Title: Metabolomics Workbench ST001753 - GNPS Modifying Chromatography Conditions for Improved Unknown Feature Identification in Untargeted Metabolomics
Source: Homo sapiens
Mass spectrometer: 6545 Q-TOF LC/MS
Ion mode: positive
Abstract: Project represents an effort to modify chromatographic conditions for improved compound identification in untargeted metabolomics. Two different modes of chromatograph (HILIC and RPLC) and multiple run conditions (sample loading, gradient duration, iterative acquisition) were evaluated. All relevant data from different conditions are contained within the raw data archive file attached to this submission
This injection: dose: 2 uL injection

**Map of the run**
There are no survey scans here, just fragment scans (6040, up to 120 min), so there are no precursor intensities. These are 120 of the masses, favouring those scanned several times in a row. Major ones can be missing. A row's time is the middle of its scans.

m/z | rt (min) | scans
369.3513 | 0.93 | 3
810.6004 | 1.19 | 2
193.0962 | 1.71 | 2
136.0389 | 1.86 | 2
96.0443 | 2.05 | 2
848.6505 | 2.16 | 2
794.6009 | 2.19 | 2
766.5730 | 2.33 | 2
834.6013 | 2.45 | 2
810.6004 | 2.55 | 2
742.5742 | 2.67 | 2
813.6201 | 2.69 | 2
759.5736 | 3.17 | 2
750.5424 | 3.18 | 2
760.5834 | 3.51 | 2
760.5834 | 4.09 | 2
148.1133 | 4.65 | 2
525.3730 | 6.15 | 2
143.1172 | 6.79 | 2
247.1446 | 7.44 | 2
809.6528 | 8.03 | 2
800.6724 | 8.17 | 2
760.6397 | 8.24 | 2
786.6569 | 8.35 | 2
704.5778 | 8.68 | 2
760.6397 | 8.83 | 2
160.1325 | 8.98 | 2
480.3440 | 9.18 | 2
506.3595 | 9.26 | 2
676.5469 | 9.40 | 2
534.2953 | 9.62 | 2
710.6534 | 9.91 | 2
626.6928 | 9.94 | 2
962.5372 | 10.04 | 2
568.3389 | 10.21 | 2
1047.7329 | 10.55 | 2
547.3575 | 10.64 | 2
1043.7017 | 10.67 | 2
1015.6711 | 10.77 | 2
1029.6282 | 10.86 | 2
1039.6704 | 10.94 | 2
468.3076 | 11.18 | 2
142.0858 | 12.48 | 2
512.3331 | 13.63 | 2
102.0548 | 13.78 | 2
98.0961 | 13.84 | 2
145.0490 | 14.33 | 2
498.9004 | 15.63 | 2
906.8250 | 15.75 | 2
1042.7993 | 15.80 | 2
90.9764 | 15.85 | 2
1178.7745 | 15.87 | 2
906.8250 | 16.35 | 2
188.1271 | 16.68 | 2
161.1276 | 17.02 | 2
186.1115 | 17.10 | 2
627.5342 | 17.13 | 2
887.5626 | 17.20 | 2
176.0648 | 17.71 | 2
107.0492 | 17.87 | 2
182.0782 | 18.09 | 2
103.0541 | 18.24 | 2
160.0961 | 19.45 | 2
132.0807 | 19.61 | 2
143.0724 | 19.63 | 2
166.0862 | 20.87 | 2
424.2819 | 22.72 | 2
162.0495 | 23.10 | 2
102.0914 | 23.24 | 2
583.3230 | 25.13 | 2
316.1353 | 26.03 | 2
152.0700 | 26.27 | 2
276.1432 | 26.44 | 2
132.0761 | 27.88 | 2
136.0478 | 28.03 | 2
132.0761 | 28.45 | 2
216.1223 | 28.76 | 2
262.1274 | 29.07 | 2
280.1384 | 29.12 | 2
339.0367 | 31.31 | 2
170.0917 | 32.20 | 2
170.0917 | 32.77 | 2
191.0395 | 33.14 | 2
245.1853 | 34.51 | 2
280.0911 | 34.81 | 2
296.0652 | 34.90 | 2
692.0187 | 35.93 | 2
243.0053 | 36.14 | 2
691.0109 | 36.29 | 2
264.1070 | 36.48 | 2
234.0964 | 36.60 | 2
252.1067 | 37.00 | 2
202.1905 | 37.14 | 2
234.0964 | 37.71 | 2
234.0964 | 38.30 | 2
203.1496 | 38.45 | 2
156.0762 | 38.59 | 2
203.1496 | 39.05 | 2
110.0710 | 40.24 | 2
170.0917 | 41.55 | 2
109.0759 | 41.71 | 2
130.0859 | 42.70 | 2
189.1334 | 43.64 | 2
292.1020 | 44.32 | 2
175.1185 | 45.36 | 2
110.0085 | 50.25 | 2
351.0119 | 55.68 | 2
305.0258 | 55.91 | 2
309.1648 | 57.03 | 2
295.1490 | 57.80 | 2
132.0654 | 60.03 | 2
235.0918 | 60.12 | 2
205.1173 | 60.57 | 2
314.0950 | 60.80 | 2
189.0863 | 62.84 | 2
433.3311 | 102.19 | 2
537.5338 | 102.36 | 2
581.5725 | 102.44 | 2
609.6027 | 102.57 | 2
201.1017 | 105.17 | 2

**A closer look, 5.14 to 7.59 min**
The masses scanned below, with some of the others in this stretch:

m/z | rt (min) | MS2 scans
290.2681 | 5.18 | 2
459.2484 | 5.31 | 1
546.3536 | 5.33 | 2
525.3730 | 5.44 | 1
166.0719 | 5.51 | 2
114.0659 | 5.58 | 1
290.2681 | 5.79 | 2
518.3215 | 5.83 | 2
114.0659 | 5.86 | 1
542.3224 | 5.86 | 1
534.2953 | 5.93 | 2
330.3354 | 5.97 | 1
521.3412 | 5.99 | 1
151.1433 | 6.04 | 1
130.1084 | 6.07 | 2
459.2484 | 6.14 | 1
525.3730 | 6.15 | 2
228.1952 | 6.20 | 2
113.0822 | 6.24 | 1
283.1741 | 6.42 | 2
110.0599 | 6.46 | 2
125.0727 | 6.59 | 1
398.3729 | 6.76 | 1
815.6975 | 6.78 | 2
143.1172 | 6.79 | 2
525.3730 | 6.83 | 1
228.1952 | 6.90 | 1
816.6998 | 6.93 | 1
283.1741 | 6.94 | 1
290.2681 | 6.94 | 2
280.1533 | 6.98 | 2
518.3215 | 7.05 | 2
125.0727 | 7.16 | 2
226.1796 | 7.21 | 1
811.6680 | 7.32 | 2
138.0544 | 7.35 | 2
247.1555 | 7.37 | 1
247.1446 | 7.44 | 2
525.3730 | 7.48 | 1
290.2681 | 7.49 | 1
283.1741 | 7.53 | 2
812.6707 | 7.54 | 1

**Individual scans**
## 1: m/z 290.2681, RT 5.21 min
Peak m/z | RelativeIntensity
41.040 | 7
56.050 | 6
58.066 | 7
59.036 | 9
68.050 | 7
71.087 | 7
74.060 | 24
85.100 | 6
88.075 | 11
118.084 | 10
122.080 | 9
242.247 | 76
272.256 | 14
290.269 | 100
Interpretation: Ion C16H36NO3+, likely [M+H]+ of C16H35NO3; structure open. Class: Organonitrogen compounds.
Possible structures for C16H35NO3 [M+H]+ (probability):
- 0.38 N,N-bis(2-hydroxyethyl)dodecan-1-amine oxide, CCCCCCCCCCCC[N+]([O-])(CCO)CCO
- 0.62 other
Peak assignments:
- 56.050 C3H6N+
- 58.066 C3H8N+
- 68.050 C4H6N+
- 74.060 C3H8NO+
- 85.100 C6H13+
- 88.075 C4H10NO+
- 242.247 C15H32NO+ loss of CH4O2
- 290.269 C16H36NO3+ precursor

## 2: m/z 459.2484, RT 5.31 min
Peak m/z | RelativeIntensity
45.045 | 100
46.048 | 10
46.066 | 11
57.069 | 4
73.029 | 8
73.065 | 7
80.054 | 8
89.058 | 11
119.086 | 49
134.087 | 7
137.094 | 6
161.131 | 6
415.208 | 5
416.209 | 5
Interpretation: Small ions: 119.086 C9H11+, 73.065 C4H9O+, 73.029 C3H5O2+, 46.066 C2H8N+.

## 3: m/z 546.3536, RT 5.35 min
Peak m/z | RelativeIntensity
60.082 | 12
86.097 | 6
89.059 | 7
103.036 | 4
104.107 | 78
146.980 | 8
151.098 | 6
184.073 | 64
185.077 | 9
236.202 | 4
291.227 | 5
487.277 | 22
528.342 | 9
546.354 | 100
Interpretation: Ion formula probably C26H54NNaO7P+. Class: Glycerophospholipids.
Peak assignments:
- 60.082 C3H10N+
- 86.097 C5H12N+
- 104.107 C5H14NO+
- 487.277 C23H45NaO7P+ loss of C3H9N
- 528.342 C26H52NNaO6P+ loss of H2O
- 546.354 C26H54NNaO7P+ precursor

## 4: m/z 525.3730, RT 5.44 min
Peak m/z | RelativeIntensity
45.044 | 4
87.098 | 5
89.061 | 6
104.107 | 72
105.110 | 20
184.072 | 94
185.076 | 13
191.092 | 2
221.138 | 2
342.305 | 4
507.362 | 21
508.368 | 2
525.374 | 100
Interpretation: Ion formula C26H55NO7P+; adduct and structure open. Class: Glycerophospholipids. What was isolated is the M+1 isotope of that ion.

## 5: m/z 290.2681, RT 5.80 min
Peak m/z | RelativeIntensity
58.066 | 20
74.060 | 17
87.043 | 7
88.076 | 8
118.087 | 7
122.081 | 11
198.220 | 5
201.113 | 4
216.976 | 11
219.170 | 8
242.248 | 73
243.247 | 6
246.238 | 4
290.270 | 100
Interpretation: Ion C16H36NO3+, likely [M+H]+ of C16H35NO3; structure open.
Peak assignments:
- 58.066 C3H8N+
- 74.060 C3H8NO+
- 88.076 C4H10NO+
- 118.087 C5H12NO2+
- 122.081 C4H12NO3+
- 242.248 C15H32NO+ loss of CH4O2
- 290.270 C16H36NO3+ precursor

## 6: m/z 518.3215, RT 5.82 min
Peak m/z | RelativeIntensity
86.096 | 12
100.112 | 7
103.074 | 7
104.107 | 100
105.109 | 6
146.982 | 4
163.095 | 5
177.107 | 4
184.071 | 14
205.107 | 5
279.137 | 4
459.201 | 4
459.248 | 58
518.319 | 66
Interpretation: A weak lead: LPC 16:0, C24H50NO7P, [M+Na]+.
Peak assignments:
- 86.096 C5H12N+
- 100.112 C6H14N+
- 103.074 C5H11O2+
- 104.107 C5H14NO+
- 146.982 C2H5NaO4P+
- 163.095 C7H15O4+
- 459.248 C21H41NaO7P+ loss of C3H9N
- 518.319 C24H50NNaO7P+ precursor

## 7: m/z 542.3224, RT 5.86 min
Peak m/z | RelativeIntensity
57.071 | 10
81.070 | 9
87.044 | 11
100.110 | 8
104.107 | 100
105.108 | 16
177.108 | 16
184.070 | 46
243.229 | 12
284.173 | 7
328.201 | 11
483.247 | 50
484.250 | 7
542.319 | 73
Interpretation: Likely the lipid LPC 20:5 (C28H48NO7P, [M+H]+).
Peak assignments:
- 81.070 C6H9+
- 87.044 C4H7O2+
- 104.107 C5H14NO+
- 483.247 C25H40O7P+ loss of C3H9N
- 542.319 C28H49NO7P+ precursor

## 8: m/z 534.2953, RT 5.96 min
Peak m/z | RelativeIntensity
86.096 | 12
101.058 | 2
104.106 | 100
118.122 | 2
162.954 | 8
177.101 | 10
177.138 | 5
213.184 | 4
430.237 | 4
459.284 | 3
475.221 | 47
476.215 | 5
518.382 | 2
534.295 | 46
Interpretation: Likely the lipid LPC 16:0 (C24H50NO7P, [M+K]+).
Peak assignments:
- 86.096 C5H12N+
- 104.106 C5H14NO+
- 213.184 C13H25O2+
- 430.237 C23H37KNO4+
- 475.221 C21H41KO7P+ loss of C3H9N
- 476.215 C20H40KNO7P+ loss of C4H10
- 534.295 C24H50KNO7P+ precursor

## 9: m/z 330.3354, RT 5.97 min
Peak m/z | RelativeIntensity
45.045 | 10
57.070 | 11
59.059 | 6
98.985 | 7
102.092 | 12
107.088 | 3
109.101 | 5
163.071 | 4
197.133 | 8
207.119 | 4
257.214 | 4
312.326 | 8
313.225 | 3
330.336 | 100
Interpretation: Ion formula C20H44NO2+; adduct and structure open.

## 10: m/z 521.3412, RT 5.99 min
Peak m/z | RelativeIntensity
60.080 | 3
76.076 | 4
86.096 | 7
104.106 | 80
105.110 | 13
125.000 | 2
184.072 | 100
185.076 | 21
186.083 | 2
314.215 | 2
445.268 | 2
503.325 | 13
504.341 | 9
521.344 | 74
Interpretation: Small ions: 104.106 C5H14NO+, 86.096 C5H12N+. Possible markers: 104.106 (choline).

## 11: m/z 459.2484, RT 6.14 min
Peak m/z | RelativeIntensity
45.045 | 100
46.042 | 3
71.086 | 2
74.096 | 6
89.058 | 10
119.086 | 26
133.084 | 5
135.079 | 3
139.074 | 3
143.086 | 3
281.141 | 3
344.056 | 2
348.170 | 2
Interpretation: Small ions: 119.086 C9H11+, 74.096 C4H12N+.

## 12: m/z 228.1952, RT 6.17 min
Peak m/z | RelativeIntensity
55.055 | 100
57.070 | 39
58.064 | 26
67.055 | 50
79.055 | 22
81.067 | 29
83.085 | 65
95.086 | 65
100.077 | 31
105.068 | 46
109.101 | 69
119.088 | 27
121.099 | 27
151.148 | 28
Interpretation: Ion formula C13H26NO2+; adduct and structure open. This scan alone may not settle the call.
Peak assignments:
- 55.055 C4H7+
- 57.070 C4H9+
- 79.055 C6H7+
- 83.085 C6H11+
- 95.086 C7H11+
- 109.101 C8H13+
- 151.148 C11H19+ loss of C2H7NO2

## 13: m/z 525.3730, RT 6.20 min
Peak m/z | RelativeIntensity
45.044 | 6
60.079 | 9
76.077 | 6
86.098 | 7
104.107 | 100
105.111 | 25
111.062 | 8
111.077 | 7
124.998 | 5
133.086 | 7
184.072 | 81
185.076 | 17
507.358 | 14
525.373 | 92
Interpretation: Ion formula C26H55NO7P+; adduct and structure open. Class: Glycerophospholipids. What was isolated is the M+1 isotope of that ion.

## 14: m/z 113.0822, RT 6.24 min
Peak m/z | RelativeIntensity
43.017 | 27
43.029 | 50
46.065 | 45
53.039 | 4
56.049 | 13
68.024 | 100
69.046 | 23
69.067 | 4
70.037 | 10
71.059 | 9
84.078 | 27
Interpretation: Tentatively 2-cyano-1,1-dimethylguanidine, CN(C)C(N)=NC#N (C4H8N4, [M+H]+). Class: Organonitrogen compounds.
Possible structures for C4H8N4 [M+H]+ (probability):
- 0.62 2-cyano-1,1-dimethylguanidine, CN(C)C(N)=NC#N
- 0.05 1-cyano-2-ethylguanidine, CCN=C(N)NC#N
- 0.33 other
Peak assignments:
- 46.065 C2H8N+ loss of C2HN3
- 56.049 C3H6N+ loss of CH3N3
- 71.059 C3H7N2+ loss of CH2N2

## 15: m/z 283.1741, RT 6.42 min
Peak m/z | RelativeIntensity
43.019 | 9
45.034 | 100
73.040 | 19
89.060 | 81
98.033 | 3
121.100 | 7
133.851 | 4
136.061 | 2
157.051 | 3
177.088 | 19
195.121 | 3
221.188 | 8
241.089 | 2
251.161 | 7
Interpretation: Ion formula probably C12H27O7+. This ion alone may not settle the call.
Peak assignments:
- 45.034 C2H5O+
- 89.060 C4H9O2+

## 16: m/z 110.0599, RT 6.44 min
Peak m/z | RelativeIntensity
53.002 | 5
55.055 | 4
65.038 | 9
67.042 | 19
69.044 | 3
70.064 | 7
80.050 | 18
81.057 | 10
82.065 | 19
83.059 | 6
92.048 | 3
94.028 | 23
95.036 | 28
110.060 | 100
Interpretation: Ion formula probably C6H8NO+. This spectrum alone may not be enough to confirm it.
Possible structures for C6H7NO [M+H]+ (probability):
- 0.20 3-Hydroxy-2-methylpyridine, Cc1ncccc1O
- 0.03 6-Methyl-3-hydroxypyridine, Cc1ccc(O)cn1
- 0.77 other
Peak assignments:
- 53.002 C3HO+ loss of C3H7N
- 55.055 C4H7+ loss of C2HNO
- 65.038 C5H5+ loss of CH3NO
- 80.050 C5H6N+ loss of CH2O
- 82.065 C5H8N+ loss of CO
- 92.048 C6H6N+ loss of H2O
- 94.028 C5H4NO+ loss of CH4
- 95.036 C5H5NO+•
- 110.060 C6H8NO+ precursor

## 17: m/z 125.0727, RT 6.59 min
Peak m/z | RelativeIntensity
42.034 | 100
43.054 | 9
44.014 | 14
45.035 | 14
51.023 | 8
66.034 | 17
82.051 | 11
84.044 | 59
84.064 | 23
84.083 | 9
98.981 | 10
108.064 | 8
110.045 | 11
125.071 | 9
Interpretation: Small ions: 84.044 C4H6NO+, 66.034 C4H4N+, 51.023 C4H3+, 43.054 C3H7+, 42.034 C2H4N+. Possible markers: 84.044 (glutamate or glutamine fragment).

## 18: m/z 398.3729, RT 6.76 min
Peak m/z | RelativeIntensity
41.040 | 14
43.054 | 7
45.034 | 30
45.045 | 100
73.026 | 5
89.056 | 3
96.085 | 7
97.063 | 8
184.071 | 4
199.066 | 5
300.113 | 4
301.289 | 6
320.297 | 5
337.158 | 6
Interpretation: Tentative formulas, best first: C23H48N3O2+, score 0.16. Small ions: 43.054 C3H7+.

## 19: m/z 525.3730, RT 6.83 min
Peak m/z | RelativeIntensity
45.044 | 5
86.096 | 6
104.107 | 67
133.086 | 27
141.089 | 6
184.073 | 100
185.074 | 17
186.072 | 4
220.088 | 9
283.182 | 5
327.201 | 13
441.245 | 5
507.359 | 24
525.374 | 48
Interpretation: Ion formula C26H55NO7P+; adduct and structure open. Class: Glycerophospholipids. What was isolated is the M+1 isotope of that ion.

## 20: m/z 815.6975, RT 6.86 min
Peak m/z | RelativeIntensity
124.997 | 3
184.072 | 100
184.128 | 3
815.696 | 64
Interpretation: Ion C47H96N2O6P+, likely [M+H]+ of C47H95N2O6P; structure open. Class: Sphingolipids.
Peak assignments:
- 184.072 C5H15NO4P+
- 815.696 C47H96N2O6P+ precursor

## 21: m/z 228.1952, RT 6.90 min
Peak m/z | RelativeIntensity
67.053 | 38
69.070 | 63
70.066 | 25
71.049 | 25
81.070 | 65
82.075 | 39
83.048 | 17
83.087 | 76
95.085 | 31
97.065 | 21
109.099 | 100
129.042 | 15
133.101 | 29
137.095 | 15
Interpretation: Ion formula C13H26NO2+; adduct and structure open. This scan alone may not settle the call.

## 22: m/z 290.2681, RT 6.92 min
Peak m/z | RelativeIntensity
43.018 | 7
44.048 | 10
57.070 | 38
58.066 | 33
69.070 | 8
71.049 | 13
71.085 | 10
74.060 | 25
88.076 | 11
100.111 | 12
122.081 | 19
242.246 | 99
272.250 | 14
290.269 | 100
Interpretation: Ion C16H36NO3+, likely [M+H]+ of C16H35NO3; structure open.
Possible structures for C16H32O3 [M+NH4]+ (probability):
- 0.07 hydroxyhexadecanoate, CCCCCCCCCCCCCCC(O)C(=O)O
- 0.04 16-hydroxypalmitic acid, O=C(O)CCCCCCCCCCCCCCCO
- 0.89 other
Peak assignments:
- 43.018 C2H3O+
- 57.070 C4H9+
- 58.066 C3H8N+
- 69.070 C5H9+
- 71.049 C4H7O+
- 71.085 C5H11+
- 74.060 C3H8NO+
- 88.076 C4H10NO+
- 122.081 C4H12NO3+
- 242.246 C15H32NO+ loss of CH4O2
- 290.269 C16H36NO3+ precursor

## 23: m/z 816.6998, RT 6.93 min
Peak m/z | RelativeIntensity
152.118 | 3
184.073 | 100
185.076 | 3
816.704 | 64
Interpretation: Likely the lipid SM 42:1;O2 (C47H95N2O6P, [M+H]+). What was isolated is the M+1 isotope of that ion.

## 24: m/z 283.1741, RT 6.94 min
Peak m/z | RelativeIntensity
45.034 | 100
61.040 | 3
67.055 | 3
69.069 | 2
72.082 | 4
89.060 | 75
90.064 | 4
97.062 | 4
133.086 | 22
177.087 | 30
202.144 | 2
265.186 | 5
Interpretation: Ion formula probably C12H27O7+. This ion alone may not settle the call.
Peak assignments:
- 45.034 C2H5O+
- 89.060 C4H9O2+
- 133.086 C6H13O3+

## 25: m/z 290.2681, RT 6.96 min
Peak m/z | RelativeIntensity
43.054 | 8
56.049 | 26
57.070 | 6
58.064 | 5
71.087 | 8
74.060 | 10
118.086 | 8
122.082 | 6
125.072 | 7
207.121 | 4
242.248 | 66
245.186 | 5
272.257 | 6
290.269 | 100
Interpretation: [M+H]+ of C16H35NO3; a weak lead is N,N-bis(2-hydroxyethyl)dodecan-1-amine oxide, CCCCCCCCCCCC[N+]([O-])(CCO)CCO or something close to it. Class: Organonitrogen compounds.
Possible structures for C16H35NO3 [M+H]+ (probability):
- 0.29 N,N-bis(2-hydroxyethyl)dodecan-1-amine oxide, CCCCCCCCCCCC[N+]([O-])(CCO)CCO
- 0.71 other
Peak assignments:
- 43.054 C3H7+
- 56.049 C3H6N+
- 57.070 C4H9+
- 58.064 C3H8N+
- 74.060 C3H8NO+
- 118.086 C5H12NO2+
- 122.082 C4H12NO3+
- 242.248 C15H32NO+ loss of CH4O2
- 272.257 C16H34NO2+ loss of H2O
- 290.269 C16H36NO3+ precursor

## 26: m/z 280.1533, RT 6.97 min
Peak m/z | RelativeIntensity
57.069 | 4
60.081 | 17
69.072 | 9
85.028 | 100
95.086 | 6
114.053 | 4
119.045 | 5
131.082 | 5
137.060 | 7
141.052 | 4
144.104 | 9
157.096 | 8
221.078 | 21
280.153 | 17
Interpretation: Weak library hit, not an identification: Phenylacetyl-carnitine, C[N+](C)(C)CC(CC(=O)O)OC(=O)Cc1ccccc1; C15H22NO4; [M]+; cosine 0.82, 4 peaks. Tentative formulas, best first: C15H22NO4+, score 0.59. If C15H22NO4+: fragment formulas: 137.060 C8H9O2+, 95.086 C7H11+, 85.028 C4H5O2+, 60.081 C3H10N+, 57.069 C4H9+.

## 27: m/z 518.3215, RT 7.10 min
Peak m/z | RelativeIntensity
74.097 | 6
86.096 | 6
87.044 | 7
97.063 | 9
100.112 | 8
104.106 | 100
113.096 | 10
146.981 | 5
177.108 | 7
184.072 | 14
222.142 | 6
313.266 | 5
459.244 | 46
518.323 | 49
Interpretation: A weak lead: LPC 16:0, C24H50NO7P, [M+Na]+.
Peak assignments:
- 74.097 C4H12N+
- 86.096 C5H12N+
- 87.044 C4H7O2+
- 100.112 C6H14N+
- 104.106 C5H14NO+
- 113.096 C7H13O+
- 146.981 C2H5NaO4P+
- 518.323 C24H50NNaO7P+ precursor

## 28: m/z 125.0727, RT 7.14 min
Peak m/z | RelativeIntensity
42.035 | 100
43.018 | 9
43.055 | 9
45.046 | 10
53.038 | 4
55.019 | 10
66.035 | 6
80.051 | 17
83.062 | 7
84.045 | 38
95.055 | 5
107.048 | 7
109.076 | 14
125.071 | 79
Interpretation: Neutral losses: CH3NO to 80.051. Small ions: 109.076 C6H9N2+, 84.045 C4H6NO+, 55.019 C3H3O+, 43.055 C3H7+, 43.018 C2H3O+, 42.035 C2H4N+. Possible markers: 84.045 (glutamate or glutamine fragment).

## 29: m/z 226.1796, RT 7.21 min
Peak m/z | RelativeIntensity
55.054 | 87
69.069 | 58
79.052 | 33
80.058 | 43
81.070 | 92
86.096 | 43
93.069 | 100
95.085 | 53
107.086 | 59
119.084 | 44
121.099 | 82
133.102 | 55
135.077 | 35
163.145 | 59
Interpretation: Ion C13H24NO2+, likely [M+H]+ of C13H23NO2; structure open.
Peak assignments:
- 55.054 C4H7+
- 69.069 C5H9+
- 81.070 C6H9+
- 86.096 C5H12N+
- 93.069 C7H9+
- 95.085 C7H11+
- 107.086 C8H11+
- 119.084 C9H11+

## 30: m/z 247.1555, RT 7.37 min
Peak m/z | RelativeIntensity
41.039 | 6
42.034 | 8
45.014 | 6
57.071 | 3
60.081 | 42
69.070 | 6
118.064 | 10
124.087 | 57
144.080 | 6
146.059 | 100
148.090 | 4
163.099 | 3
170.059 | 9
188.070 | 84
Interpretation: Tentative formulas, best first: C13H19N4O+, score 0.13. Small ions: 144.080 C10H10N+, 69.070 C5H9+, 60.081 C3H10N+, 42.034 C2H4N+, 41.039 C3H5+.

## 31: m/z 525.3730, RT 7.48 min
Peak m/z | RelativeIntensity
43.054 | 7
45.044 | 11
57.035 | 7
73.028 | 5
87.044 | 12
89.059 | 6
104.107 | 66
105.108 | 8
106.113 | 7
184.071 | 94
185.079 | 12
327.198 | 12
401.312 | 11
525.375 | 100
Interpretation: Ion formula probably C26H55NO7P+. What was isolated is the M+1 isotope of that ion.

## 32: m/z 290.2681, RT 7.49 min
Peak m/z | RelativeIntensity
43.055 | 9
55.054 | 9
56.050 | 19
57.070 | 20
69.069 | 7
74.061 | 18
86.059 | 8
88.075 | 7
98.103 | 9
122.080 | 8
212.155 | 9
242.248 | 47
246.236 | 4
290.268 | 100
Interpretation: Ion C16H36NO3+, likely [M+H]+ of C16H35NO3; structure open. Class: Organonitrogen compounds.
Possible structures for C16H35NO3 [M+H]+ (probability):
- 0.37 N,N-bis(2-hydroxyethyl)dodecan-1-amine oxide, CCCCCCCCCCCC[N+]([O-])(CCO)CCO
- 0.63 other
Peak assignments:
- 55.054 C4H7+
- 56.050 C3H6N+
- 57.070 C4H9+
- 69.069 C5H9+
- 74.061 C3H8NO+
- 86.059 C4H8NO+
- 88.075 C4H10NO+
- 122.080 C4H12NO3+
- 242.248 C15H32NO+ loss of CH4O2
- 290.268 C16H36NO3+ precursor

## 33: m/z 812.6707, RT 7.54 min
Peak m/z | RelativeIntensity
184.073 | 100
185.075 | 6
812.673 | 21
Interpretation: [M+H]+ of SM 42:3;O2, C47H91N2O6P. What was isolated is the M+1 isotope of that ion.

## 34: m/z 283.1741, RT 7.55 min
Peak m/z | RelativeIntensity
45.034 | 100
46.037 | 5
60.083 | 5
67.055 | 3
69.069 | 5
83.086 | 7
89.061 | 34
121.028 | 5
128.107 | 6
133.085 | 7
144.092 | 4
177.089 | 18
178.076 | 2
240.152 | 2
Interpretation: Ion formula probably C12H27O7+. This ion alone may not settle the call.
Peak assignments:
- 45.034 C2H5O+
- 69.069 C5H9+
- 121.028 C7H5O2+
- 133.085 C6H13O3+

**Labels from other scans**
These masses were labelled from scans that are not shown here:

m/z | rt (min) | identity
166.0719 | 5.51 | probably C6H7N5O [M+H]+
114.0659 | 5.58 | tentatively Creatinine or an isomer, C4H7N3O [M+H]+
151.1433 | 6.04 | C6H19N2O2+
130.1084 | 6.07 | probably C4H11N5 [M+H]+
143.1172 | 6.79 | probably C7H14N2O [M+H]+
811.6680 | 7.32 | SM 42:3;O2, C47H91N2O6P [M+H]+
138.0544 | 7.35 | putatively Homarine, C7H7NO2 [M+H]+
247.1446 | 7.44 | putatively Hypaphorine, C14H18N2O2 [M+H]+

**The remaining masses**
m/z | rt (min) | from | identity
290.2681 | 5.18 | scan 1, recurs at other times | probably C16H35NO3 [M+H]+ (perhaps background, or a peak's tail)
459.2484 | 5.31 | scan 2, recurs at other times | no label (perhaps background, or a peak's tail)
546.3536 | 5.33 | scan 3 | tentatively C26H54NNaO7P+
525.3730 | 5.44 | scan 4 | perhaps an isotope peak of C26H55NO7P+
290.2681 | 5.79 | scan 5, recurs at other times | probably C16H35NO3 [M+H]+ (perhaps background, or a peak's tail)
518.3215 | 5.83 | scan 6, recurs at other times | tentatively LPC 16:0, C24H50NO7P [M+Na]+ (perhaps background, or a peak's tail)
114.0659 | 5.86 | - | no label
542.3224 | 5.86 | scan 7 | likely LPC 20:5, C28H48NO7P [M+H]+
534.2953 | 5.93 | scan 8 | likely LPC 16:0, C24H50NO7P [M+K]+
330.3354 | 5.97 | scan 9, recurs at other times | probably C20H44NO2+ (perhaps background, or a peak's tail)
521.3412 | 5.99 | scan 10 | no label
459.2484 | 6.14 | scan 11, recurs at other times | no label (perhaps background, or a peak's tail)
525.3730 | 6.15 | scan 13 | perhaps an isotope peak of C26H55NO7P+
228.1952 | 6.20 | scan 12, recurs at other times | probably C13H26NO2+ (perhaps background, or a peak's tail)
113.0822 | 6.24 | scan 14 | tentatively 2-cyano-1,1-dimethylguanidine, C4H8N4 [M+H]+
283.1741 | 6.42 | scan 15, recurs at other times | tentatively C12H27O7+ (perhaps background, or a peak's tail)
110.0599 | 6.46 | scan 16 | tentatively C6H8NO+
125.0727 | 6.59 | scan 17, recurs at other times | no label (perhaps background, or a peak's tail)
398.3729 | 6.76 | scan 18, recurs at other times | no label (perhaps background, or a peak's tail)
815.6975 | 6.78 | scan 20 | probably C47H95N2O6P [M+H]+
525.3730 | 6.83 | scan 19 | perhaps an isotope peak of C26H55NO7P+
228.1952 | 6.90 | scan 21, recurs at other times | probably C13H26NO2+ (perhaps background, or a peak's tail)
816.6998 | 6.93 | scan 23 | perhaps an isotope peak of C47H96N2O6P+
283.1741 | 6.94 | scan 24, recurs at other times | tentatively C12H27O7+ (perhaps background, or a peak's tail)
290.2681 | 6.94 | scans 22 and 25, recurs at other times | tentatively N,N-bis(2-hydroxyethyl)dodecan-1-amine oxide or an isomer, C16H35NO3 [M+H]+, usually a lab contaminant (perhaps background, or a peak's tail)
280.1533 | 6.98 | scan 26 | no label
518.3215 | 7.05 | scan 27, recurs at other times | tentatively LPC 16:0, C24H50NO7P [M+Na]+ (perhaps background, or a peak's tail)
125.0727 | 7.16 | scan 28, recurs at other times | no label (perhaps background, or a peak's tail)
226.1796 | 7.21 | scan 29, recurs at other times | probably C13H23NO2 [M+H]+ (perhaps background, or a peak's tail)
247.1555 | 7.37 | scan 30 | no label
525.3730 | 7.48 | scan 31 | perhaps an isotope peak of C26H55NO7P+
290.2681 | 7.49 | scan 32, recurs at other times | probably C16H35NO3 [M+H]+ (perhaps background, or a peak's tail)
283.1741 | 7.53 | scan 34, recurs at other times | tentatively C12H27O7+ (perhaps background, or a peak's tail)
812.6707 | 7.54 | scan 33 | perhaps an isotope peak of C47H92N2O6P+